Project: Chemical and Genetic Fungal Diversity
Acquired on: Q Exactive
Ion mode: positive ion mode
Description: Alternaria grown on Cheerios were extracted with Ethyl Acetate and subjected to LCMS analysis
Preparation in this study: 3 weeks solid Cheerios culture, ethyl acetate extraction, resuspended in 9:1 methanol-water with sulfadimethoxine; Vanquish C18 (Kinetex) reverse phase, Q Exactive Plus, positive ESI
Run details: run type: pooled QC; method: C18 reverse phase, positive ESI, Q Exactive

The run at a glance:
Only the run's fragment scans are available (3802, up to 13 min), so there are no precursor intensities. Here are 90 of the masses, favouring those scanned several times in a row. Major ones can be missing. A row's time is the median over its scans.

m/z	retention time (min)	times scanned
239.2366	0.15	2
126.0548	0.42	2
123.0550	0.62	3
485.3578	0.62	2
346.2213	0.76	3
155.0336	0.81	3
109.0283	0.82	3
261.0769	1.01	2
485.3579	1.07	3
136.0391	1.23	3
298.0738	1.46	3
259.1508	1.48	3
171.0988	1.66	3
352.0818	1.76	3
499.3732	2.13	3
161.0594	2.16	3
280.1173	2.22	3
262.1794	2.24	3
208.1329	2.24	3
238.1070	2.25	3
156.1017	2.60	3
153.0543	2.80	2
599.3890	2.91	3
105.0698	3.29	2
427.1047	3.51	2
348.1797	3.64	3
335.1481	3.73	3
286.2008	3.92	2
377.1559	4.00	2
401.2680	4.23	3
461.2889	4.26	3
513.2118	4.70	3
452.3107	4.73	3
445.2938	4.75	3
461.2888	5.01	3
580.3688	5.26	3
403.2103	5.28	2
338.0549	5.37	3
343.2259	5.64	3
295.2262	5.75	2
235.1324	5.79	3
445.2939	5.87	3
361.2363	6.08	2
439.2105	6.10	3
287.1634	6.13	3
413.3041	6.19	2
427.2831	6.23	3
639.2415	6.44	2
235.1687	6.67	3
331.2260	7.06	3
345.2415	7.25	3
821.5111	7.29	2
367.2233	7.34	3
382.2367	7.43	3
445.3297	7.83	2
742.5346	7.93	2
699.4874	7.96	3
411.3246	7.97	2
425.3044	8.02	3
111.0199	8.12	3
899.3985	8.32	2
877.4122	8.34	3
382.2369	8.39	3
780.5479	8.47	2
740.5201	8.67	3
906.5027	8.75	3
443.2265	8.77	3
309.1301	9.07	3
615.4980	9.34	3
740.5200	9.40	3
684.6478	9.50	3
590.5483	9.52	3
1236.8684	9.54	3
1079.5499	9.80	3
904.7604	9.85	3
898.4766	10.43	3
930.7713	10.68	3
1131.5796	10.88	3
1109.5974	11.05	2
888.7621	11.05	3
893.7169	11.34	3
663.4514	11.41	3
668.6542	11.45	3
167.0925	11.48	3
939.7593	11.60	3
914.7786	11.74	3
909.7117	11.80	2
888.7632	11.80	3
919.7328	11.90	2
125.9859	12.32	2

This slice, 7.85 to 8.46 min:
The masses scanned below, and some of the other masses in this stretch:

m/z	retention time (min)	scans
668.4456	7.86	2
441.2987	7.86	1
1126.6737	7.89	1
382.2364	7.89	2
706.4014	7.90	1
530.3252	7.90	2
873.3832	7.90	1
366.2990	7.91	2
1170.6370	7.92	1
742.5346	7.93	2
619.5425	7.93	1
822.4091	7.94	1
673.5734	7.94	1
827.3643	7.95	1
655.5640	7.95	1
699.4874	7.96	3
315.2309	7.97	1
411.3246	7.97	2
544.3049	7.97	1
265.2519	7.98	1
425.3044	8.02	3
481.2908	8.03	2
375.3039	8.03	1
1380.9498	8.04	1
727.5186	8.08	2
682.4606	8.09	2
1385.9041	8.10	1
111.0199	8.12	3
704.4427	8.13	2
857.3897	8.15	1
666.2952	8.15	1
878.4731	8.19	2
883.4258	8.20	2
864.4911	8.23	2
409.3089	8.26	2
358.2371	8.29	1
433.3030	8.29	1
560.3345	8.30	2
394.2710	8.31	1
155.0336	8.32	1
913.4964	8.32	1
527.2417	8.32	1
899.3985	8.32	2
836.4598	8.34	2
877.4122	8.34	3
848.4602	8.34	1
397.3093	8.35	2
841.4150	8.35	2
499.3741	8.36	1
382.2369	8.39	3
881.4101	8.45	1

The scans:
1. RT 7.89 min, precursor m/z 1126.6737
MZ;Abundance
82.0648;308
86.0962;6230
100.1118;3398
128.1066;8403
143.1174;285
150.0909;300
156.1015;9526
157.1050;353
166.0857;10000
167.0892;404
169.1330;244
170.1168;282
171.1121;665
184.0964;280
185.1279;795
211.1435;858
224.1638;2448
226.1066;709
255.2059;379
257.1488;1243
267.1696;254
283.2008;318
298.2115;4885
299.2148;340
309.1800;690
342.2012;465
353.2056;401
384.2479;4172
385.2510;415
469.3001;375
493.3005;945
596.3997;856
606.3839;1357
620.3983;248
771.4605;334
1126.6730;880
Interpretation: Tentatively SDZ 90-215, CCC(C)C1C(=O)N(C)C(C(C)CC)C(=O)NCC(=O)N(C)C(C(C)C)C(=O)NC(Cc2ccc(OC)cc2)C(=O)OC(C)C(=O)N2CCCCC2C(=O)N(C)C(C(C)C)C(=O)NC(C(C)C)C(=O)N(C)C(CC(=O)O)C(=O)N1C or a related isomer (C57H91N9O14, [M+H]+). Likely class: Peptidomimetics.
Candidates for C57H91N9O14 [M+H]+, with the chance of each:
SDZ 90-215, CCC(C)C1C(=O)N(C)C(C(C)CC)C(=O)NCC(=O)N(C)C(C(C)C)C(=O)NC(Cc2ccc(OC)cc2)C(=O)OC(C)C(=O)N2CCCCC2C(=O)N(C)C(C(C)C)C(=O)NC(C(C)C)C(=O)N(C)C(CC(=O)O)C(=O)N1C 0.39
none of these 0.61
Peak formulas, by exact mass:
m/z 86.0962 C5H12N+
m/z 100.1118 C6H14N+
m/z 128.1066 C7H14NO+
m/z 156.1015 C8H14NO2+
m/z 166.0857 C9H12NO2+
m/z 171.1121 C8H15N2O2+
m/z 185.1279 C9H17N2O2+
m/z 211.1435 C11H19N2O2+
m/z 224.1638 C13H22NO2+
m/z 226.1066 C11H16NO4+
m/z 257.1488 C12H21N2O4+
m/z 298.2115 C15H28N3O3+
m/z 309.1800 C16H25N2O4+
m/z 342.2012 C16H28N3O5+
m/z 353.2056 C18H29N2O5+
m/z 384.2479 C19H34N3O5+
m/z 1126.6730 precursor

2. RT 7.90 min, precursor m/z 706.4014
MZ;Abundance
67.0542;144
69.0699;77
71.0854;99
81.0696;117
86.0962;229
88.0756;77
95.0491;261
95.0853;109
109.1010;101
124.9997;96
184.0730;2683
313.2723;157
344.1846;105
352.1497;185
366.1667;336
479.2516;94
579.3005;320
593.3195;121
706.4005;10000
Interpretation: Fragments with one fitting formula: 95.0491 C6H7O+, 86.0962 C5H12N+, 67.0542 C5H7+.

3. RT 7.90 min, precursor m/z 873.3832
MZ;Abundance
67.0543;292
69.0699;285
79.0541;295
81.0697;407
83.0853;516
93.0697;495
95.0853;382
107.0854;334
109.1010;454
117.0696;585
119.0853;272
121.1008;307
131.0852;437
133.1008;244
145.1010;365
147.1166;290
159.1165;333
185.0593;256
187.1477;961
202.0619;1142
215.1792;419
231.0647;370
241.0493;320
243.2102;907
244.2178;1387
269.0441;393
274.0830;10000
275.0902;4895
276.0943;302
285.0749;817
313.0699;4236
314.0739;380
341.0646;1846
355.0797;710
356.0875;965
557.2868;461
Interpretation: Fragments with one fitting formula: 117.0696 C9H9+, 83.0853 C6H11+.

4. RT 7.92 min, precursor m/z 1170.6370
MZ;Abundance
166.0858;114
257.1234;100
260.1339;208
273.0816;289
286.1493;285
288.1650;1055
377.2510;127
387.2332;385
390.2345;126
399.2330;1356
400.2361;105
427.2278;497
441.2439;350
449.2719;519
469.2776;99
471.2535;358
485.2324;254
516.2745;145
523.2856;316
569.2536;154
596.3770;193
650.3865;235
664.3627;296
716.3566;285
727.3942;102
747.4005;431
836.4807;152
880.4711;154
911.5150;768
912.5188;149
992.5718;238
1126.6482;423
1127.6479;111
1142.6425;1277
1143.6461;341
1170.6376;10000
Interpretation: Appears at about the same time as scan 1, and the two masses fit one molecule, C57H91N9O14, as [M+H]+ there and [M+2Na-H]+ here. Without that clue: Losses from the precursor: CO to 1142.6425, CO2 to 1126.6482.

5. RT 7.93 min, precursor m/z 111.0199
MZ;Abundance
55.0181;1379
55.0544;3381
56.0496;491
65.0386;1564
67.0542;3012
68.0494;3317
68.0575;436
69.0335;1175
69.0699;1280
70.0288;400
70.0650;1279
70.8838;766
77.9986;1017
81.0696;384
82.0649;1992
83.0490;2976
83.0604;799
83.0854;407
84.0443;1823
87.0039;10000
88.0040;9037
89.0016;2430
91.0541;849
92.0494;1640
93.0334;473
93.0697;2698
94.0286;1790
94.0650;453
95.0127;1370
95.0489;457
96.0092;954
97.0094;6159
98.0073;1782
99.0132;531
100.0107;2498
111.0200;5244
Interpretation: Fragments with one fitting formula: 55.0181 C3H3O+.

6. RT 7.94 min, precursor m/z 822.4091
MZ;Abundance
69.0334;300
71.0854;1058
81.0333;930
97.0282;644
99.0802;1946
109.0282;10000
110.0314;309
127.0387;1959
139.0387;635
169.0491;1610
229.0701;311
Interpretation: Ion C38H64NO18+, likely [M+NH4]+ of C38H60O18; structure open.
Peak formulas, by exact mass:
m/z 71.0854 C5H11+
m/z 81.0333 C5H5O+
m/z 97.0282 C5H5O2+
m/z 99.0802 C6H11O+
m/z 109.0282 C6H5O2+
m/z 127.0387 C6H7O3+
m/z 139.0387 C7H7O3+
m/z 169.0491 C8H9O4+

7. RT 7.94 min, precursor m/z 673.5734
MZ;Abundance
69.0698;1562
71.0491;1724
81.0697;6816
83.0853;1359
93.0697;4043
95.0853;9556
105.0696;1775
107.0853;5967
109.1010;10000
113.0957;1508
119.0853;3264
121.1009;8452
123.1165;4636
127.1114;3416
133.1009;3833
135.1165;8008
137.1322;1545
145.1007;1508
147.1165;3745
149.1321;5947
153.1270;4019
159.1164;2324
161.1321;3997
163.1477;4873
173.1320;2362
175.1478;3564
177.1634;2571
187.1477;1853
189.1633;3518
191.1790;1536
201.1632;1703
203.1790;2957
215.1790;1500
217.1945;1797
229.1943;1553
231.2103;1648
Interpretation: Candidate ion formulas, none certain: C43H77O5+, score 0.56. If right, neutral C43H76O5, [M+H]+. If C43H77O5+: fragment formulas: 231.2103 C17H27+, 229.1943 C17H25+, 217.1945 C16H25+, 215.1790 C16H23+, 203.1790 C15H23+, 201.1632 C15H21+, 191.1790 C14H23+, 189.1633 C14H21+, 187.1477 C14H19+, 177.1634 C13H21+, 175.1478 C13H19+, 173.1320 C13H17+, 163.1477 C12H19+, 161.1321 C12H17+, 159.1164 C12H15+, 153.1270 C10H17O+, 149.1321 C11H17+, 147.1165 C11H15+, 145.1007 C11H13+, 137.1322 C10H17+, 135.1165 C10H15+, 133.1009 C10H13+, 127.1114 C8H15O+, 123.1165 C9H15+, 121.1009 C9H13+, 119.0853 C9H11+, 113.0957 C7H13O+, 109.1010 C8H13+, 107.0853 C8H11+, 105.0696 C8H9+, 95.0853 C7H11+, 93.0697 C7H9+, 83.0853 C6H11+, 81.0697 C6H9+, 71.0491 C4H7O+, 69.0698 C5H9+.

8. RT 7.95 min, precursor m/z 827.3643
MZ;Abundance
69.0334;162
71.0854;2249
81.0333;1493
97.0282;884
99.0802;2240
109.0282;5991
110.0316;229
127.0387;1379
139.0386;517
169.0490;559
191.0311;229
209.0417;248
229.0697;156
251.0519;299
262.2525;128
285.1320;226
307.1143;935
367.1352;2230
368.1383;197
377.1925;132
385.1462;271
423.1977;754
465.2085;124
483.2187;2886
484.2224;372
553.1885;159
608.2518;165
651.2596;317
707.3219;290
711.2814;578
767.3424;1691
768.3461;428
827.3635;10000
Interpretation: Appears at about the same time as scan 6, and together they fit one molecule, C38H60O18, as [M+NH4]+ there and [M+Na]+ here. The ion is then C38H60NaO18+.
Peak formulas, by exact mass:
m/z 71.0854 C5H11+
m/z 81.0333 C5H5O+
m/z 97.0282 C5H5O2+
m/z 99.0802 C6H11O+
m/z 109.0282 C6H5O2+
m/z 127.0387 C6H7O3+
m/z 139.0386 C7H7O3+
m/z 169.0490 C8H9O4+
m/z 209.0417 C8H10NaO5+
m/z 251.0519 C10H12NaO6+
m/z 307.1143 C14H20NaO6+
m/z 367.1352 C16H24NaO8+
m/z 385.1462 C16H26NaO9+
m/z 423.1977 C20H32NaO8+
m/z 483.2187 C22H36NaO10+
m/z 651.2596 C30H44NaO14+
m/z 707.3219 C34H52NaO14+
m/z 711.2814 C32H48NaO16+
m/z 767.3424 C36H56NaO16+
m/z 827.3635 precursor

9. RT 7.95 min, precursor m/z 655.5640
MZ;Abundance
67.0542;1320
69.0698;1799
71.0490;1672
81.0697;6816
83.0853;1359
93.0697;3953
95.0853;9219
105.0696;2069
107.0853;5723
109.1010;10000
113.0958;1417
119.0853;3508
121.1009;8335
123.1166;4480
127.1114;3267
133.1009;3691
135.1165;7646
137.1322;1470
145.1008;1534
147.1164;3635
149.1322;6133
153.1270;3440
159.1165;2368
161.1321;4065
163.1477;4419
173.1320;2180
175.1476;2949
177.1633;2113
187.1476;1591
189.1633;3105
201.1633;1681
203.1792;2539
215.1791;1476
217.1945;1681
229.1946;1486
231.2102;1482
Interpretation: Candidate ion formulas, none certain: C43H75O4+, score 0.86. If right, neutral C43H74O4, [M+H]+. If C43H75O4+: assigned ions: 231.2102 C17H27+, 229.1946 C17H25+, 217.1945 C16H25+, 215.1791 C16H23+, 203.1792 C15H23+, 201.1633 C15H21+, 189.1633 C14H21+, 187.1476 C14H19+, 177.1633 C13H21+, 175.1476 C13H19+, 173.1320 C13H17+, 163.1477 C12H19+, 161.1321 C12H17+, 159.1165 C12H15+, 153.1270 C10H17O+, 149.1322 C11H17+, 147.1164 C11H15+, 145.1008 C11H13+, 137.1322 C10H17+, 135.1165 C10H15+, 133.1009 C10H13+, 127.1114 C8H15O+, 123.1166 C9H15+, 121.1009 C9H13+, 119.0853 C9H11+, 113.0958 C7H13O+, 109.1010 C8H13+, 107.0853 C8H11+, 105.0696 C8H9+, 95.0853 C7H11+, 93.0697 C7H9+, 83.0853 C6H11+, 81.0697 C6H9+, 71.0490 C4H7O+, 69.0698 C5H9+, 67.0542 C5H7+.

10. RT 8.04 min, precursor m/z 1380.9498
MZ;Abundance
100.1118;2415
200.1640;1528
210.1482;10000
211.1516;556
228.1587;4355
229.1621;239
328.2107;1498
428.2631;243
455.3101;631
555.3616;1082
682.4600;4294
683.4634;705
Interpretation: Likely Enniatin A, CCC(C)C1C(=O)OC(C(C)C)C(=O)N(C)C(C(C)CC)C(=O)OC(C(C)C)C(=O)N(C)C(C(C)CC)C(=O)OC(C(C)C)C(=O)N1C or a close isomer (C36H63N3O9, [2M+NH4]+). This ion alone may not settle the call.
Peak formulas, by exact mass:
m/z 100.1118 C6H14N+
m/z 200.1640 C11H22NO2+
m/z 210.1482 C12H20NO2+
m/z 228.1587 C12H22NO3+
m/z 328.2107 C17H30NO5+
m/z 455.3101 C24H43N2O6+

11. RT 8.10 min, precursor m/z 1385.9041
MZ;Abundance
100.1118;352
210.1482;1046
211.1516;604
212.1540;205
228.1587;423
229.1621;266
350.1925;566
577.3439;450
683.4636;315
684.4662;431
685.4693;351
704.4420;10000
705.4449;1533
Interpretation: Appears at about the same time as scan 10, and together they fit one molecule, C36H63N3O9, as [2M+NH4]+ there and [2M+Na]+ here. The ion is then C72H126N6NaO18+.

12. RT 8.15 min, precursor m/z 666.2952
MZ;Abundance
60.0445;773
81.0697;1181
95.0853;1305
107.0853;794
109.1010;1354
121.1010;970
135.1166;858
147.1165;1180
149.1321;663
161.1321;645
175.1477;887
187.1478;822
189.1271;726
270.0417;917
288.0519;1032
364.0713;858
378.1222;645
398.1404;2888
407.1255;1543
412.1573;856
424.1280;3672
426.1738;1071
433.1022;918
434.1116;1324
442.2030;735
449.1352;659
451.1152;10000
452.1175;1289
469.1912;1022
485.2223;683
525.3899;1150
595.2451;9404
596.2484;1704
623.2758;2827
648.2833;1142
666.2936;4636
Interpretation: Ion C35H37FN9O4+; neutral C35H36FN9O4, RDBE 22; structure open.
Peak formulas, by exact mass:
m/z 60.0445 C2H6NO+
m/z 81.0697 C6H9+
m/z 95.0853 C7H11+
m/z 107.0853 C8H11+
m/z 109.1010 C8H13+
m/z 121.1010 C9H13+
m/z 135.1166 C10H15+
m/z 147.1165 C11H15+
m/z 149.1321 C11H17+
m/z 161.1321 C12H17+
m/z 175.1477 C13H19+
m/z 187.1478 C14H19+
m/z 189.1271 C13H17O+
m/z 451.1152 C24H15N6O4+
m/z 595.2451 C33H32FN6O4+
m/z 648.2833 C35H35FN9O3+
m/z 666.2936 precursor

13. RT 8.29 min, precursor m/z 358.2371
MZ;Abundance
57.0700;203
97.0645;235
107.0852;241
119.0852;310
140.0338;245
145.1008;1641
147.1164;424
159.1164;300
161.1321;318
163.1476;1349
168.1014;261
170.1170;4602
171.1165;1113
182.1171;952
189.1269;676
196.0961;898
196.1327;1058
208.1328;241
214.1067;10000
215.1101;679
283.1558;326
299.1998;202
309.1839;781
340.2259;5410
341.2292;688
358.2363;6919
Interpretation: Losses from the precursor: H2O to 340.2259. Fragments with one fitting formula: 171.1165 C13H15+, 170.1170 C9H16NO2+, 163.1476 C12H19+, 145.1008 C11H13+.

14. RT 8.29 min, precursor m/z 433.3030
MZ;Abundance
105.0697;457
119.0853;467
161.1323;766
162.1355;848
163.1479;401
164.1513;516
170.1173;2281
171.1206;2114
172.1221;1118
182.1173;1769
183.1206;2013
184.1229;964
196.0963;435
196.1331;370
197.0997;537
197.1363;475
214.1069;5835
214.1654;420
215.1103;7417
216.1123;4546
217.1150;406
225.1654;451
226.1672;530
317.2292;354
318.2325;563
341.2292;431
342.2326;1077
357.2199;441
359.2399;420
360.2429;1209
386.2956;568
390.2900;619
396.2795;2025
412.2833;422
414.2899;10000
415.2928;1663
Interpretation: Fragments with one fitting formula: 170.1173 C9H16NO2+, 161.1323 C12H17+.

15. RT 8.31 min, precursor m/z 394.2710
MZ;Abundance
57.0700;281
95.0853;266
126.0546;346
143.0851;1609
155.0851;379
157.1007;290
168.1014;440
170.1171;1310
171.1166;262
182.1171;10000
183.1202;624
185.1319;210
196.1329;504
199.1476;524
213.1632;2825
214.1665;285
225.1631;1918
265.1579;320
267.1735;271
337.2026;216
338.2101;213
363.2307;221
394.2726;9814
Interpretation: Best ion formula, uncertain: C26H36NO2+.
Peak formulas, by exact mass:
m/z 143.0851 C11H11+
m/z 168.1014 C9H14NO2+
m/z 170.1171 C9H16NO2+
m/z 182.1171 C10H16NO2+
m/z 196.1329 C11H18NO2+
m/z 199.1476 C15H19+
m/z 213.1632 C16H21+
m/z 225.1631 C17H21+
m/z 394.2726 precursor

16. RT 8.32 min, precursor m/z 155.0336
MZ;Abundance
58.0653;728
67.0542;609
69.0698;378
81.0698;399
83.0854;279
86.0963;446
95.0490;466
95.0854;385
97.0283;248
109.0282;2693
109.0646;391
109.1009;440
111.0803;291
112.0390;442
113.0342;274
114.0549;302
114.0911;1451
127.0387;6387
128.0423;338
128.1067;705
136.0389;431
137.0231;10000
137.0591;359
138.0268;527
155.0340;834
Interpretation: Ion C7H7O4+, likely [M+H]+ of C7H6O4; structure open.
Peak formulas, by exact mass:
m/z 67.0542 C5H7+
m/z 109.0282 C6H5O2+
m/z 127.0387 C6H7O3+
m/z 137.0231 C7H5O3+
m/z 155.0340 precursor

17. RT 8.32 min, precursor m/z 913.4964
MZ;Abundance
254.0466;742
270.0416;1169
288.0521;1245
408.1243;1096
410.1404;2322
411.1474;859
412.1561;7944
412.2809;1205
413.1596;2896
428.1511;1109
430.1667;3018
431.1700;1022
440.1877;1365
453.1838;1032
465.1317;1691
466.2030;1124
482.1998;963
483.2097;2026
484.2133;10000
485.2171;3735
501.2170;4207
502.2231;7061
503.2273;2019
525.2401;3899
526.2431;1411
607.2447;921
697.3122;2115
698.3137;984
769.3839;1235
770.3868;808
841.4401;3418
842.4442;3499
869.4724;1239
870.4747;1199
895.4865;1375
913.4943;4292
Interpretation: Losses from the precursor: H2O to 895.4865.

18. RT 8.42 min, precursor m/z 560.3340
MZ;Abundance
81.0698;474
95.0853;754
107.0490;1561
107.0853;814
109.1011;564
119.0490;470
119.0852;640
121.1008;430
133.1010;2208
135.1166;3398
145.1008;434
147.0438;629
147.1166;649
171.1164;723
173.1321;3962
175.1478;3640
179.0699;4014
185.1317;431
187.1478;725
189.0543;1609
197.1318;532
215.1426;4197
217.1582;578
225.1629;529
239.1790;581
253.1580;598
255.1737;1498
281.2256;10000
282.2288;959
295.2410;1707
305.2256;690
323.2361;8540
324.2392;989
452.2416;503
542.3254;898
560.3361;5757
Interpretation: Best ion formula, uncertain: C35H46NO5+. This scan alone may not settle the call.
Peak formulas, by exact mass:
m/z 81.0698 C6H9+
m/z 95.0853 C7H11+
m/z 107.0490 C7H7O+
m/z 107.0853 C8H11+
m/z 109.1011 C8H13+
m/z 119.0490 C8H7O+
m/z 119.0852 C9H11+
m/z 121.1008 C9H13+
m/z 133.1010 C10H13+
m/z 135.1166 C10H15+
m/z 145.1008 C11H13+
m/z 147.0438 C9H7O2+
m/z 147.1166 C11H15+
m/z 171.1164 C13H15+
m/z 173.1321 C13H17+
m/z 175.1478 C13H19+
m/z 179.0699 C10H11O3+
m/z 185.1317 C14H17+
m/z 187.1478 C14H19+
m/z 189.0543 C11H9O3+
m/z 197.1318 C15H17+
m/z 215.1426 C15H19O+
m/z 217.1582 C15H21O+
m/z 225.1629 C17H21+
m/z 239.1790 C18H23+
m/z 253.1580 C18H21O+
m/z 255.1737 C18H23O+
m/z 281.2256 C21H29+
m/z 295.2410 C22H31+
m/z 305.2256 C23H29+
m/z 323.2361 C23H31O+
m/z 452.2416 C27H34NO5+
m/z 542.3254 C35H44NO4+
m/z 560.3361 precursor

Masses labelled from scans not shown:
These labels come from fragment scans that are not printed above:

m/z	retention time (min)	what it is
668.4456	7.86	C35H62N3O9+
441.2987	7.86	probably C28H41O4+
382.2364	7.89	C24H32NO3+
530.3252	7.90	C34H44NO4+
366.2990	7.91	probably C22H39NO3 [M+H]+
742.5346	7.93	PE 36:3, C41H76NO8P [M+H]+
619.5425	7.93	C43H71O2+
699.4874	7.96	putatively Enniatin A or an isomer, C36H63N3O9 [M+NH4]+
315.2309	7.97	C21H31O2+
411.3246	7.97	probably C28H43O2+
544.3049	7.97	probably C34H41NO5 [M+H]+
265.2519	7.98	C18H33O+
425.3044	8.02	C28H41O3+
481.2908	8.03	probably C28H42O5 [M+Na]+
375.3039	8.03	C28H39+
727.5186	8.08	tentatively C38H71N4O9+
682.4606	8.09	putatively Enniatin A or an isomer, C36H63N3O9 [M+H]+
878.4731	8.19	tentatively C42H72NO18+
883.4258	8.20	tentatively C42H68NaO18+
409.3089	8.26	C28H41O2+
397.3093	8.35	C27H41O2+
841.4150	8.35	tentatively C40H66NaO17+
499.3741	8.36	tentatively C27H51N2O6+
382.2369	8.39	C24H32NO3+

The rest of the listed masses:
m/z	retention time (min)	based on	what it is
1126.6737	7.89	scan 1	tentatively SDZ 90-215 or an isomer, C57H91N9O14 [M+H]+
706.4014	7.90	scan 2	unassigned
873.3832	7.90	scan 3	unassigned
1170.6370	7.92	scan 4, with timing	probably [M+2Na-H]+ of the molecule that gives 1126.6737 (tentatively SDZ 90-215 or an isomer)
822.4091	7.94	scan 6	probably C38H60O18 [M+NH4]+
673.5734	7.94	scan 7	unassigned
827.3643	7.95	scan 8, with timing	probably [M+Na]+ of the molecule that gives 822.4091 (C38H60O18)
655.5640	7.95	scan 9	unassigned
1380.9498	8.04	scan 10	likely Enniatin A or an isomer, C36H63N3O9 [2M+NH4]+
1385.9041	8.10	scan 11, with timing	probably [2M+Na]+ of the molecule that gives 1380.9498 (likely Enniatin A or an isomer)
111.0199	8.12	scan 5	unassigned
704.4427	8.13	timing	probably [M+Na]+ of the molecule that gives 682.4606 (putatively Enniatin A or an isomer)
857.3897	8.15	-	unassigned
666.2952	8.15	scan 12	C35H37FN9O4+
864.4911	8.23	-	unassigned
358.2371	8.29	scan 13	unassigned
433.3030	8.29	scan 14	unassigned
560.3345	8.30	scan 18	tentatively C35H46NO5+
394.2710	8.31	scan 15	tentatively C26H36NO2+
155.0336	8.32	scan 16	probably C7H6O4 [M+H]+
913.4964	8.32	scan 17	unassigned
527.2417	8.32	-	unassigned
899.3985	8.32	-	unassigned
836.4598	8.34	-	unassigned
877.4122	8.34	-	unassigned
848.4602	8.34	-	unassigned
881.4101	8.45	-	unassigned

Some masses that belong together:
- At 7.89 min, 2 masses probably come from one molecule, tentatively SDZ 90-215 or an isomer (C57H91N9O14): 1126.6737 [M+H]+ and 1170.6370 [M+2Na-H]+.
- At 7.94 min, 2 masses probably come from one molecule, C38H60O18: 822.4091 [M+NH4]+ and 827.3643 [M+Na]+.
- At 8.04 min, 2 masses probably come from one molecule, likely Enniatin A or an isomer (C36H63N3O9): 1380.9498 [2M+NH4]+ and 1385.9041 [2M+Na]+.
- At 8.09 min, 2 masses probably come from one molecule, putatively Enniatin A or an isomer (C36H63N3O9): 682.4606 [M+H]+ and 704.4427 [M+Na]+.